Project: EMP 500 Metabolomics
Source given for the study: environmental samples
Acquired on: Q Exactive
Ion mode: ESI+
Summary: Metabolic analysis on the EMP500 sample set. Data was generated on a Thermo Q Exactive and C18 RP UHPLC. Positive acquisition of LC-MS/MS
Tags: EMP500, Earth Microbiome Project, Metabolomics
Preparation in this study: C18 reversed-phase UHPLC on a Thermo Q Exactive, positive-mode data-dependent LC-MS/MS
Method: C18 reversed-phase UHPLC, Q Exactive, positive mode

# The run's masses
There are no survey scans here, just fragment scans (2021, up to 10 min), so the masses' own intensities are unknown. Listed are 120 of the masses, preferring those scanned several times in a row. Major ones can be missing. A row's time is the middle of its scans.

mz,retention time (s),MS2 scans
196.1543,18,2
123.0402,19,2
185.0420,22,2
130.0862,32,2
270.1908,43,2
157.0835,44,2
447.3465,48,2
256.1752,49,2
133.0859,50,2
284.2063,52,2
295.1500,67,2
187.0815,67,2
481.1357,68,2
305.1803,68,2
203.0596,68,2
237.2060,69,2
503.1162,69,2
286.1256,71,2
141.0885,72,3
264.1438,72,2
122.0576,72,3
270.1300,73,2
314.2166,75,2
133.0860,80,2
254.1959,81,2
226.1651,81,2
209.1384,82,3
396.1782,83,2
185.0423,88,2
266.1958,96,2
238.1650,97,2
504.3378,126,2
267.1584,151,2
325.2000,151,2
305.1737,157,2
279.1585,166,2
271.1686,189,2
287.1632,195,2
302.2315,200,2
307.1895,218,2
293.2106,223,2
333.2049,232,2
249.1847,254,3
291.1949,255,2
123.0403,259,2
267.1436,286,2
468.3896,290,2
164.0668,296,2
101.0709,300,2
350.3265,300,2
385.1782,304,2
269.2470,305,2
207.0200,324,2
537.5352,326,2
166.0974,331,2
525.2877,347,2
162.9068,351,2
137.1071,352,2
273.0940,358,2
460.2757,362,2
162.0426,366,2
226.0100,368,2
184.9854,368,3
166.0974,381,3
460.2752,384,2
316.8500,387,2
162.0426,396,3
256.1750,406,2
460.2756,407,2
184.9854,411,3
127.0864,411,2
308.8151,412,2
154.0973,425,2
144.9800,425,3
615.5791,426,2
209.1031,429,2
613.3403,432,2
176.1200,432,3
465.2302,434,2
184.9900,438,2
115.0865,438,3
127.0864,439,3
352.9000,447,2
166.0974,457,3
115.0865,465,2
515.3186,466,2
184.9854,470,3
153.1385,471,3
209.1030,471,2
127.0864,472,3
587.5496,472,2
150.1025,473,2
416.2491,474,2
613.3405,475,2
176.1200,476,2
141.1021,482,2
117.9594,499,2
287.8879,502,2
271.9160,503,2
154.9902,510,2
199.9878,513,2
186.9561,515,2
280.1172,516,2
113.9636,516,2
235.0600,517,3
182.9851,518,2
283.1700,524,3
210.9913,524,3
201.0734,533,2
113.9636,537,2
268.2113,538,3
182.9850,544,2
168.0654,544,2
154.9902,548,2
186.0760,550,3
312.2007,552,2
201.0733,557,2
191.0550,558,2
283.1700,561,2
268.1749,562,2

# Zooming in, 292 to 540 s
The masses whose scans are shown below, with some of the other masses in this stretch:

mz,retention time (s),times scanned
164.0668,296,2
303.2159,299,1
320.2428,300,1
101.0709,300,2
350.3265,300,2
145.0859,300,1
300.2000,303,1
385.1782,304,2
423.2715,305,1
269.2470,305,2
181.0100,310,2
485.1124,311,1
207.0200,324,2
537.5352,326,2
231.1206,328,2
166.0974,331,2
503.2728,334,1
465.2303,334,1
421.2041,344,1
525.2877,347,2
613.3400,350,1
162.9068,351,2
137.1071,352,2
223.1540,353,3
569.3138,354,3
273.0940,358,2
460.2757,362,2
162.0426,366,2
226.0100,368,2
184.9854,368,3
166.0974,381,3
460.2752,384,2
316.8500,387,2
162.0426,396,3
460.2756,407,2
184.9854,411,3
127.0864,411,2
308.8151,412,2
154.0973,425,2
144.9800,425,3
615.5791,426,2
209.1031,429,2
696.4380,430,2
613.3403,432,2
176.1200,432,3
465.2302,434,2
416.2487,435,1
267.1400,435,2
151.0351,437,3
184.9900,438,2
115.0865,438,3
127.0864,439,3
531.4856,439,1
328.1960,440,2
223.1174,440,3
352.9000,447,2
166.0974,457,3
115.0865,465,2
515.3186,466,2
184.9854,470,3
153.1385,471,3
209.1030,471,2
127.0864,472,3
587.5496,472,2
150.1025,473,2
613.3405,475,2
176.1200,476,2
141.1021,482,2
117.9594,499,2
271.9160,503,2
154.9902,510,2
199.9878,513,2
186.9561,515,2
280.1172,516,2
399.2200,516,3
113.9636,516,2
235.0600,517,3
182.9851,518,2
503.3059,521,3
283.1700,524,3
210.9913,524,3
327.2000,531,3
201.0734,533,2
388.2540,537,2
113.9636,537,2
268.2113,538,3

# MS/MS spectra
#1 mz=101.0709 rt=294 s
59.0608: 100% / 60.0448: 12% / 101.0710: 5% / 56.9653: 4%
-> Mass differences fit C2H2O to 59.0608. Likely formula C4H8N2O ([M+H]+, ion C4H9N2O+). Likely class: Carboxylic acids and derivatives.
Possible structures for C4H8N2O [M+H]+ (probability):
  N-(1-aminoethylidene)acetamide, CC(=O)N=C(C)N, p=0.11
  N-(methyliminomethyl)acetamide, CN=CNC(C)=O, p=0.05
  not listed, p=0.84

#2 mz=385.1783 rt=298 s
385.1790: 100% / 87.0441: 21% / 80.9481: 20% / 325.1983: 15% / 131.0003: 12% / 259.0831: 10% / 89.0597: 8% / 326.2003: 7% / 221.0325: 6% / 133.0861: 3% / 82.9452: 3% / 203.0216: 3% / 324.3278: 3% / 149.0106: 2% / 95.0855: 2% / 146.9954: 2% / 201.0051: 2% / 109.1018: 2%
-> By mass alone: 109.1018 C8H13+, 95.0855 C7H11+, 89.0597 C4H9O2+, 87.0441 C4H7O2+. No formula scored well. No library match.

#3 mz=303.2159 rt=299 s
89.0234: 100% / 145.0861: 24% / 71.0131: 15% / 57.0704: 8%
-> Fragments: 145.0861 C7H13O3+, 89.0234 C3H5O3+, 71.0131 C3H3O2+. [M+H]+ of C16H30O5; best candidate, uncertain: dibutyl 2-butoxybutanedioate, CCCCOC(=O)CC(OCCCC)C(=O)OCCCC.
Possible structures for C16H30O5 [M+H]+ (probability):
  dibutyl 2-butoxybutanedioate, CCCCOC(=O)CC(OCCCC)C(=O)OCCCC, p=0.60
  bis(2-methylpropyl) 2-(2-methylpropoxy)butanedioate, CC(C)COC(=O)CC(OCC(C)C)C(=O)OCC(C)C, p=0.09
  not listed, p=0.31

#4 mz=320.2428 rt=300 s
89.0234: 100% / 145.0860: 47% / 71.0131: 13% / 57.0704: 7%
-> Appears at about the same time as scan 3, and the two masses fit one molecule, C16H30O5, as [M+H]+ there and [M+NH4]+ here. That would make the ion C16H34NO5+.

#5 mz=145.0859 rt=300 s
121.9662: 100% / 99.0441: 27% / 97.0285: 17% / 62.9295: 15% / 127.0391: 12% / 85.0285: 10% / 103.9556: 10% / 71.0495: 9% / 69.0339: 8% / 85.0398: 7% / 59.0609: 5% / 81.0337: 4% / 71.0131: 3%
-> Mass differences fit C2H6O to 99.0441. Fragment formulas: 99.0441 C5H7O2+, 97.0285 C5H5O2+, 85.0285 C4H5O2+, 81.0337 C5H5O+, 71.0495 C4H7O+, 69.0339 C4H5O+. The ion is C7H13O3+. Much of the strong signal is not assigned to this ion.

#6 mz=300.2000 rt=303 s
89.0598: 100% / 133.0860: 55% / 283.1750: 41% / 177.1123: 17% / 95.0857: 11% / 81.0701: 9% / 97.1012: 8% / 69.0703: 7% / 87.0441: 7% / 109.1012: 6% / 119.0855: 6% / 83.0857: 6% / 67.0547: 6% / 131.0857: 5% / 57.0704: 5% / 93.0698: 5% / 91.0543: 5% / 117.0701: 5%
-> Peaks explained: 283.1750 C12H27O7+, 95.0857 C7H11+, 89.0598 C4H9O2+, 81.0701 C6H9+. Likely Hexaethylene glycol, OCCOCCOCCOCCOCCOCCO (C12H26O7, [M+NH4]+). Likely class: Organooxygen compounds.
Possible structures for C12H26O7 [M+NH4]+ (probability):
  Hexaethylene glycol, OCCOCCOCCOCCOCCOCCO, p=0.89
  not listed, p=0.11

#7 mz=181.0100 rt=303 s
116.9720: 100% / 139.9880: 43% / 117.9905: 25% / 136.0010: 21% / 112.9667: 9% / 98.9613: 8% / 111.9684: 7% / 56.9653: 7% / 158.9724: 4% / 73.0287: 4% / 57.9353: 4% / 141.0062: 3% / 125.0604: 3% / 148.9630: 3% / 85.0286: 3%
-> Likely inorganic or metal-containing ion.

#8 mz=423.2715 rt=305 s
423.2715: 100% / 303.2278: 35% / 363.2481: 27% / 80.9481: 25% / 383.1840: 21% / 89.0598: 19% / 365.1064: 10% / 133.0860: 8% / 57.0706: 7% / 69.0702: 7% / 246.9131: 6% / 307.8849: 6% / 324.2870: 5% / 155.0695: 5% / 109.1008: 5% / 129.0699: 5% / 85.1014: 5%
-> Tentative composition C24H39O6+. A better scan would help confirm this.

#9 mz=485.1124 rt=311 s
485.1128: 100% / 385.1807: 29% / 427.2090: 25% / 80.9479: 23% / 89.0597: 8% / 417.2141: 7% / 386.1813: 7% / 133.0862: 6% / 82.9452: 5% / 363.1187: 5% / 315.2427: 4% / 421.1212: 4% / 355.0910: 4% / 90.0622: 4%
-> Tentative composition C23H21F3N2NaO3S+. Another ion of the same compound would help confirm this.

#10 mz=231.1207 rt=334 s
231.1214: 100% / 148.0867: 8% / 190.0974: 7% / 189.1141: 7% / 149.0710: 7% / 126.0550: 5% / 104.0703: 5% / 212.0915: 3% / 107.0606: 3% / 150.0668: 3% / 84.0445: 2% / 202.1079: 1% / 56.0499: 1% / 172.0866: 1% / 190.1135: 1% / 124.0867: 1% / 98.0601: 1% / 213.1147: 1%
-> By mass alone: 148.0867 C8H10N3+, 124.0867 C6H10N3+, 107.0606 C6H7N2+, 84.0445 C4H6NO+, 56.0499 C3H6N+. No formula scored well. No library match.

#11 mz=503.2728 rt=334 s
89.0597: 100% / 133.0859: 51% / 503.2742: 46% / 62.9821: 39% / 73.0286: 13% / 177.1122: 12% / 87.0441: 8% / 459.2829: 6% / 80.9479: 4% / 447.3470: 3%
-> By mass alone: 89.0597 C4H9O2+, 87.0441 C4H7O2+, 73.0286 C3H5O2+. No formula scored well. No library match.

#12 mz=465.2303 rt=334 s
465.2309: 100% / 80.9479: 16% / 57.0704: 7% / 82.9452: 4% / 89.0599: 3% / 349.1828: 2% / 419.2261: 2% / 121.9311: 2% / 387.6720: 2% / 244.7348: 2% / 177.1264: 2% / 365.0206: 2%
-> Mass differences fit CH2O2 to 419.2261. The ion is C19H38NaO11+. Another ion of the same compound would help confirm this.

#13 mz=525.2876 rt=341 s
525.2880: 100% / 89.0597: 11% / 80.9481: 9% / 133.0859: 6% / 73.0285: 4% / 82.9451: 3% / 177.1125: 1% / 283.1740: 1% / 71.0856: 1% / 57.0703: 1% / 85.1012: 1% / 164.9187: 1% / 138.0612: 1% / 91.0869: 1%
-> Fragment formulas: 283.1740 C12H27O7+, 177.1125 C8H17O4+, 89.0597 C4H9O2+, 73.0285 C3H5O2+. Tentatively undecaethylene glycol, OCCOCCOCCOCCOCCOCCOCCOCCOCCOCCOCCO or a related isomer (C22H46O12, [M+Na]+).
Possible structures for C22H46O12 [M+Na]+ (probability):
  undecaethylene glycol, OCCOCCOCCOCCOCCOCCOCCOCCOCCOCCOCCO, p=0.48
  not listed, p=0.52

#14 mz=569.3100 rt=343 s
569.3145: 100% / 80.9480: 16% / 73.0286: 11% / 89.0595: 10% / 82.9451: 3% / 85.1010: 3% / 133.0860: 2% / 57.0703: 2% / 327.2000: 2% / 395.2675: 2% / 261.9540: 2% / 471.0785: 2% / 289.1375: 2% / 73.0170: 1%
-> By mass alone: 89.0595 C4H9O2+, 85.1010 C6H13+, 73.0286 C3H5O2+, 57.0703 C4H9+. No formula scored well. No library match.

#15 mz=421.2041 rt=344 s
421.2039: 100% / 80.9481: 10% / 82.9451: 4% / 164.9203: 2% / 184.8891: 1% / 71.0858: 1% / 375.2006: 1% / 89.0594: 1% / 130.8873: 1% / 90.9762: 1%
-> Tentative composition C17H34NaO10+. Another ion of the same compound would help confirm this.

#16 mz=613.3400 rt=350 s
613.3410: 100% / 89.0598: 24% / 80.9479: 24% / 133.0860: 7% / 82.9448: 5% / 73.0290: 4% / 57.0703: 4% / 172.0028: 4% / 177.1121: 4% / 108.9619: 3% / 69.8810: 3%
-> Likely HO-PEG13-OH, OCCOCCOCCOCCOCCOCCOCCOCCOCCOCCOCCOCCOCCO (C26H54O14, [M+Na]+). Likely class: Organooxygen compounds. Another ion of the same compound would help confirm this.

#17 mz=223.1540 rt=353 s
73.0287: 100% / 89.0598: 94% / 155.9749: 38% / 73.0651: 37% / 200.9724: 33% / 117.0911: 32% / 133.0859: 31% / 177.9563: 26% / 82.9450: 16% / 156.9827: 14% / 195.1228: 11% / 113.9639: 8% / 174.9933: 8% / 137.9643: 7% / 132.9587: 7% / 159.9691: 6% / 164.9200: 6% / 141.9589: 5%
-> Mass differences fit C2H4 to 195.1228. [M+H]+ of C10H22O5; best candidate, uncertain: 3,6,9,12-Tetraoxatetradecan-1-ol, CCOCCOCCOCCOCCO. Likely class: Organooxygen compounds. A better scan would help confirm this.
Possible structures for C10H22O5 [M+H]+ (probability):
  3,6,9,12-Tetraoxatetradecan-1-ol, CCOCCOCCOCCOCCO, p=0.65
  not listed, p=0.35

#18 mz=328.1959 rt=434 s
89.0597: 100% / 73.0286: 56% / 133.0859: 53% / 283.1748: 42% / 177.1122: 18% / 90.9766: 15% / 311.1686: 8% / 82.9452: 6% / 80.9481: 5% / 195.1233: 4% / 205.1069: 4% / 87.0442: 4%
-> Mass differences fit CH3NO to 283.1748. Likely O=COCCOCCOCCOCCOCCOCCO (C13H26O8, [M+NH4]+). Likely class: Carboxylic acids and derivatives.
Possible structures for C13H26O8 [M+NH4]+ (probability):
  O=COCCOCCOCCOCCOCCOCCO, p=0.75
  not listed, p=0.25

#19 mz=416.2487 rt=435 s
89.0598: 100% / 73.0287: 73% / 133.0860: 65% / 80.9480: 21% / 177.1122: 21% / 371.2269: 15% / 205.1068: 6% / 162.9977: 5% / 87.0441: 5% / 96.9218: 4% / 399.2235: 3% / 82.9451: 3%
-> Mass differences fit CH3NO to 371.2269. Assigned ions: 89.0598 C4H9O2+, 73.0287 C3H5O2+. Likely formula C17H34O10 ([M+NH4]+, ion C17H38NO10+). Likely class: Carboxylic acids and derivatives.
Possible structures for C17H34O10 [M+NH4]+ (probability):
  O=COCCOCCOCCOCCOCCOCCOCCOCCO (in silico), p=0.21
  not listed, p=0.79

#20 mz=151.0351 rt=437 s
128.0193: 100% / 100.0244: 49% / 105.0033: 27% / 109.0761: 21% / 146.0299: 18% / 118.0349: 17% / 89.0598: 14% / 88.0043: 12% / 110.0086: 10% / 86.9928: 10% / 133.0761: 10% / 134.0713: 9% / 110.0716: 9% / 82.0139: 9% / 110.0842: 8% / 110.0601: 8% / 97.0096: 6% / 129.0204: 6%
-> Probably not a sample metabolite as such: magnesium adduct ion, MgC5H7N2O2+.

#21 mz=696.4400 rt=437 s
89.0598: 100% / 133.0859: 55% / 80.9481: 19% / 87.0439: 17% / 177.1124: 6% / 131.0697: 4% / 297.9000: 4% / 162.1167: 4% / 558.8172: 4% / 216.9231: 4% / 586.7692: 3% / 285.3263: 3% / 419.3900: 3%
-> Assigned ions: 177.1124 C8H17O4+, 89.0598 C4H9O2+, 87.0439 C4H7O2+. Likely HO-PEG15-OH, OCCOCCOCCOCCOCCOCCOCCOCCOCCOCCOCCOCCOCCOCCOCCO (C30H62O16, [M+NH4]+). Likely class: Organooxygen compounds.
Possible structures for C30H62O16 [M+NH4]+ (probability):
  HO-PEG15-OH, OCCOCCOCCOCCOCCOCCOCCOCCOCCOCCOCCOCCOCCOCCOCCO, p=0.87
  not listed, p=0.13

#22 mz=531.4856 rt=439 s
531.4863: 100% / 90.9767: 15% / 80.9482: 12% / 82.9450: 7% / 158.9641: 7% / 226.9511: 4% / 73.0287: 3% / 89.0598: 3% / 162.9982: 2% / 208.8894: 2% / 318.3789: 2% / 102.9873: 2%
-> The ion is C32H64N2NaO2+. Another ion of the same compound would help confirm this.

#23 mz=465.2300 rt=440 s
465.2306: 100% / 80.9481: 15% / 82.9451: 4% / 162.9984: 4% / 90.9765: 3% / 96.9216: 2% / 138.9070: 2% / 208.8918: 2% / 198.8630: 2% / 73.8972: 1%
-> Tentative composition C19H38NaO11+. Another ion of the same compound would help confirm this.

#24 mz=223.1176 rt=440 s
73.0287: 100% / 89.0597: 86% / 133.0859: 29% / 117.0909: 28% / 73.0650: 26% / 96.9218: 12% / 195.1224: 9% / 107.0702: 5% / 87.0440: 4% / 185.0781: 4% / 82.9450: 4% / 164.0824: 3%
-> Assigned ions: 117.0909 C6H13O2+, 89.0597 C4H9O2+, 73.0650 C4H9O+, 73.0287 C3H5O2+. [M+H]+ of C9H18O6; best candidate, uncertain: 2-[2-[2-(2-hydroxyethoxy)ethoxy]ethoxy]ethyl formate, O=COCCOCCOCCOCCO. Likely class: Carboxylic acids and derivatives.
Possible structures for C9H18O6 [M+H]+ (probability):
  2-[2-[2-(2-hydroxyethoxy)ethoxy]ethoxy]ethyl formate, O=COCCOCCOCCOCCO, p=0.52
  not listed, p=0.48

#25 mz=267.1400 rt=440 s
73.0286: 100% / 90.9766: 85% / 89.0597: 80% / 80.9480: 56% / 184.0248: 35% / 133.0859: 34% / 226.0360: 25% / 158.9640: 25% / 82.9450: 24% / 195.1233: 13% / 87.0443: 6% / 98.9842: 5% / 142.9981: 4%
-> By mass alone: 89.0597 C4H9O2+, 87.0443 C4H7O2+, 73.0286 C3H5O2+. No formula scored well. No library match.

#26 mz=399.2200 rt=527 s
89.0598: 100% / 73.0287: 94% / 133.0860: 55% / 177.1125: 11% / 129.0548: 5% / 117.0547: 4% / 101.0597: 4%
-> Fragments: 177.1125 C8H17O4+, 129.0548 C6H9O3+, 89.0598 C4H9O2+, 73.0287 C3H5O2+. Likely formula C17H34O10 ([M+H]+, ion C17H35O10+).
Possible structures for C17H34O10 [M+H]+ (probability):
  O=COCCOCCOCCOCCOCCOCCOCCOCCO (in silico), p=0.17
  O=C(O)CCOCCOCCOCCOCCOCCOCCOCCO, p=0.15
  not listed, p=0.68

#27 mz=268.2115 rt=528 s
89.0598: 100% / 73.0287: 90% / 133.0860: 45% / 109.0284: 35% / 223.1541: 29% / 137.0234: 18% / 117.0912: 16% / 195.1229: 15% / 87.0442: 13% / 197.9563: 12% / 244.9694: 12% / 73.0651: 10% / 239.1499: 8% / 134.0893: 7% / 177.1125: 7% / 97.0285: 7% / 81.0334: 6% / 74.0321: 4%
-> Peaks explained: 223.1541 C10H23O5+, 195.1229 C8H19O5+, 117.0912 C6H13O2+, 89.0598 C4H9O2+, 87.0442 C4H7O2+, 73.0287 C3H5O2+. Likely formula C12H26O5 ([M+NH4]+, ion C12H30NO5+). Likely class: Organooxygen compounds.

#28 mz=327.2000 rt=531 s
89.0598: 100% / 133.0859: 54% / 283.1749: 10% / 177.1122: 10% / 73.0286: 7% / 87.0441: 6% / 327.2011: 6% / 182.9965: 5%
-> Fragments: 283.1749 C12H27O7+, 89.0598 C4H9O2+. The ion is C14H31O8+. Likely class: Organooxygen compounds. Possibly formed in the source.

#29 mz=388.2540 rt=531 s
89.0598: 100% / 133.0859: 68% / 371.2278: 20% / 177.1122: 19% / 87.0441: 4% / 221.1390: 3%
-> Assigned product ions: 371.2278 C16H35O9+, 177.1122 C8H17O4+, 89.0598 C4H9O2+, 87.0441 C4H7O2+. C16H34O9, seen as [M+NH4]+; assigned to Octaethylene glycol, OCCOCCOCCOCCOCCOCCOCCOCCO. Likely class: Organooxygen compounds.
Possible structures for C16H34O9 [M+NH4]+ (probability):
  Octaethylene glycol, OCCOCCOCCOCCOCCOCCOCCOCCO, p=0.91
  not listed, p=0.09

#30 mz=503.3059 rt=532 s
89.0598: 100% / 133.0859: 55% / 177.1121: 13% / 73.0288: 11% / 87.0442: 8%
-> Fragments: 177.1121 C8H17O4+, 89.0598 C4H9O2+. undecaethylene glycol, C22H46O12, [M+H]+, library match (level 2). SMILES OCCOCCOCCOCCOCCOCCOCCOCCOCCOCCOCCO. (Organic oxygen compounds > Organooxygen compounds)

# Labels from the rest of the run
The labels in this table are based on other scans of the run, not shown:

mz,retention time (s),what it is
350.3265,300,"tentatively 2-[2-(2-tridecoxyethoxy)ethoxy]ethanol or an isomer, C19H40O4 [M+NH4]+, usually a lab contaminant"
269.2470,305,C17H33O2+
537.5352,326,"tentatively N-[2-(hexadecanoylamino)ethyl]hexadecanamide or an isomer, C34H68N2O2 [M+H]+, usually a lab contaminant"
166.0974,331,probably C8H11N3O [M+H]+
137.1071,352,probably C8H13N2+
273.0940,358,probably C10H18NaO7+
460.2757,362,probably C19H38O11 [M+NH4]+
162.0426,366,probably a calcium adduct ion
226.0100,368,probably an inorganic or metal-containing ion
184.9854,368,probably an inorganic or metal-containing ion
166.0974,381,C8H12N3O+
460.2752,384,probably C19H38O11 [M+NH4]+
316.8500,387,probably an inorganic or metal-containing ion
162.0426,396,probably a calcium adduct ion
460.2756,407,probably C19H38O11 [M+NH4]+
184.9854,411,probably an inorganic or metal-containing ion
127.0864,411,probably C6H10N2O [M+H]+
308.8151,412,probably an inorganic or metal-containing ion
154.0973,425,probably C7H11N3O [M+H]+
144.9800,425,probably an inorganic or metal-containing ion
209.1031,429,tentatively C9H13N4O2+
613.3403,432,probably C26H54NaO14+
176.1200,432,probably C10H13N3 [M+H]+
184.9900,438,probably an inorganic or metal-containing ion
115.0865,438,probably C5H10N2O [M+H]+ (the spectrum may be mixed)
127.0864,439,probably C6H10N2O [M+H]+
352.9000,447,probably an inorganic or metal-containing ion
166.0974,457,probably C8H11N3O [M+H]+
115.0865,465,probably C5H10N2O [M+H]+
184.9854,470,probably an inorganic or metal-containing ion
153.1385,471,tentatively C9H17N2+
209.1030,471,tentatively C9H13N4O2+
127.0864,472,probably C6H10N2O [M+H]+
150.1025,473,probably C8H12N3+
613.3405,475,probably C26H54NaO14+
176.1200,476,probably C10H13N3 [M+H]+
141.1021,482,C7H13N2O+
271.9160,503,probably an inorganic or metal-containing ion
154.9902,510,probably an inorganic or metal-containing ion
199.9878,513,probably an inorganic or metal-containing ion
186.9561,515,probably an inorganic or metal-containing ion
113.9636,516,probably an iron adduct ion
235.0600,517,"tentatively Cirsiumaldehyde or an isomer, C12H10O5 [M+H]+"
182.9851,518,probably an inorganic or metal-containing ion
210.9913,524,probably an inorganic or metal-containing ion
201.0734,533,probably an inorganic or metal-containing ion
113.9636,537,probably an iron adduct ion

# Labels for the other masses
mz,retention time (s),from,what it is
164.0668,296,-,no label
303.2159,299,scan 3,"tentatively dibutyl 2-butoxybutanedioate, C16H30O5 [M+H]+, usually a lab contaminant"
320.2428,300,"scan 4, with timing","probably [M+NH4]+ of the molecule that gives 303.2159 (tentatively dibutyl 2-butoxybutanedioate), usually a lab contaminant"
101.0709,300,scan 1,probably C4H8N2O [M+H]+
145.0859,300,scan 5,probably C7H13O3+ (the spectrum may be mixed)
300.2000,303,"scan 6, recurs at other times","likely Hexaethylene glycol, C12H26O7 [M+NH4]+, usually a lab contaminant (perhaps background, or a peak's tail)"
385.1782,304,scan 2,no label
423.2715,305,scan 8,tentatively C24H39O6+
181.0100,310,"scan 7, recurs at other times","probably an inorganic or metal-containing ion (perhaps background, or a peak's tail)"
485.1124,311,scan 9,tentatively C23H21F3N2NaO3S+
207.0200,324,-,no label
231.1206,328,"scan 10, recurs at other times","no label (perhaps background, or a peak's tail)"
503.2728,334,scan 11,no label
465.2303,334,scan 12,probably C19H38NaO11+
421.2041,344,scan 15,tentatively C17H34NaO10+
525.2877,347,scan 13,"tentatively undecaethylene glycol or an isomer, C22H46O12 [M+Na]+, usually a lab contaminant"
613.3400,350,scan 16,"likely HO-PEG13-OH, C26H54O14 [M+Na]+, usually a lab contaminant"
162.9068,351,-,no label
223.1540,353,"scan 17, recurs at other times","tentatively 3,6,9,12-Tetraoxatetradecan-1-ol, C10H22O5 [M+H]+, usually a lab contaminant (perhaps background, or a peak's tail)"
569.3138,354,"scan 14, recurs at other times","no label (perhaps background, or a peak's tail)"
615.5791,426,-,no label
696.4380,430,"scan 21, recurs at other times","likely HO-PEG15-OH, C30H62O16 [M+NH4]+, usually a lab contaminant (perhaps background, or a peak's tail)"
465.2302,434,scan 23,tentatively C19H38NaO11+
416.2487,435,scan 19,probably C17H34O10 [M+NH4]+
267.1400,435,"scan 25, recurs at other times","no label (perhaps background, or a peak's tail)"
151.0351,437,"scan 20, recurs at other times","probably a magnesium adduct ion (perhaps background, or a peak's tail)"
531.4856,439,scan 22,probably C32H64N2NaO2+
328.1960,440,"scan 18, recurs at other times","likely O=COCCOCCOCCOCCOCCOCCO, C13H26O8 [M+NH4]+, usually a lab contaminant (perhaps background, or a peak's tail)"
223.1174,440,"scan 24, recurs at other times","tentatively 2-[2-[2-(2-hydroxyethoxy)ethoxy]ethoxy]ethyl formate, C9H18O6 [M+H]+, usually a lab contaminant (perhaps background, or a peak's tail)"
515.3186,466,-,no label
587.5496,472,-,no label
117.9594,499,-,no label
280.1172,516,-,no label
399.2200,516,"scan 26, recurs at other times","probably C17H34O10 [M+H]+ (perhaps background, or a peak's tail)"
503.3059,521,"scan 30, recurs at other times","putatively undecaethylene glycol, C22H46O12 [M+H]+, usually a lab contaminant (perhaps background, or a peak's tail)"
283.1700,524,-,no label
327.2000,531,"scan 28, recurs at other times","C14H31O8+ (perhaps background, or a peak's tail)"
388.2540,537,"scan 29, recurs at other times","Octaethylene glycol, C16H34O9 [M+NH4]+, usually a lab contaminant (perhaps background, or a peak's tail)"
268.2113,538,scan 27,probably C12H26O5 [M+NH4]+

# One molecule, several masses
- At 299 s, 2 masses probably come from one molecule, tentatively dibutyl 2-butoxybutanedioate (C16H30O5), usually a lab contaminant: 303.2159 [M+H]+ and 320.2428 [M+NH4]+.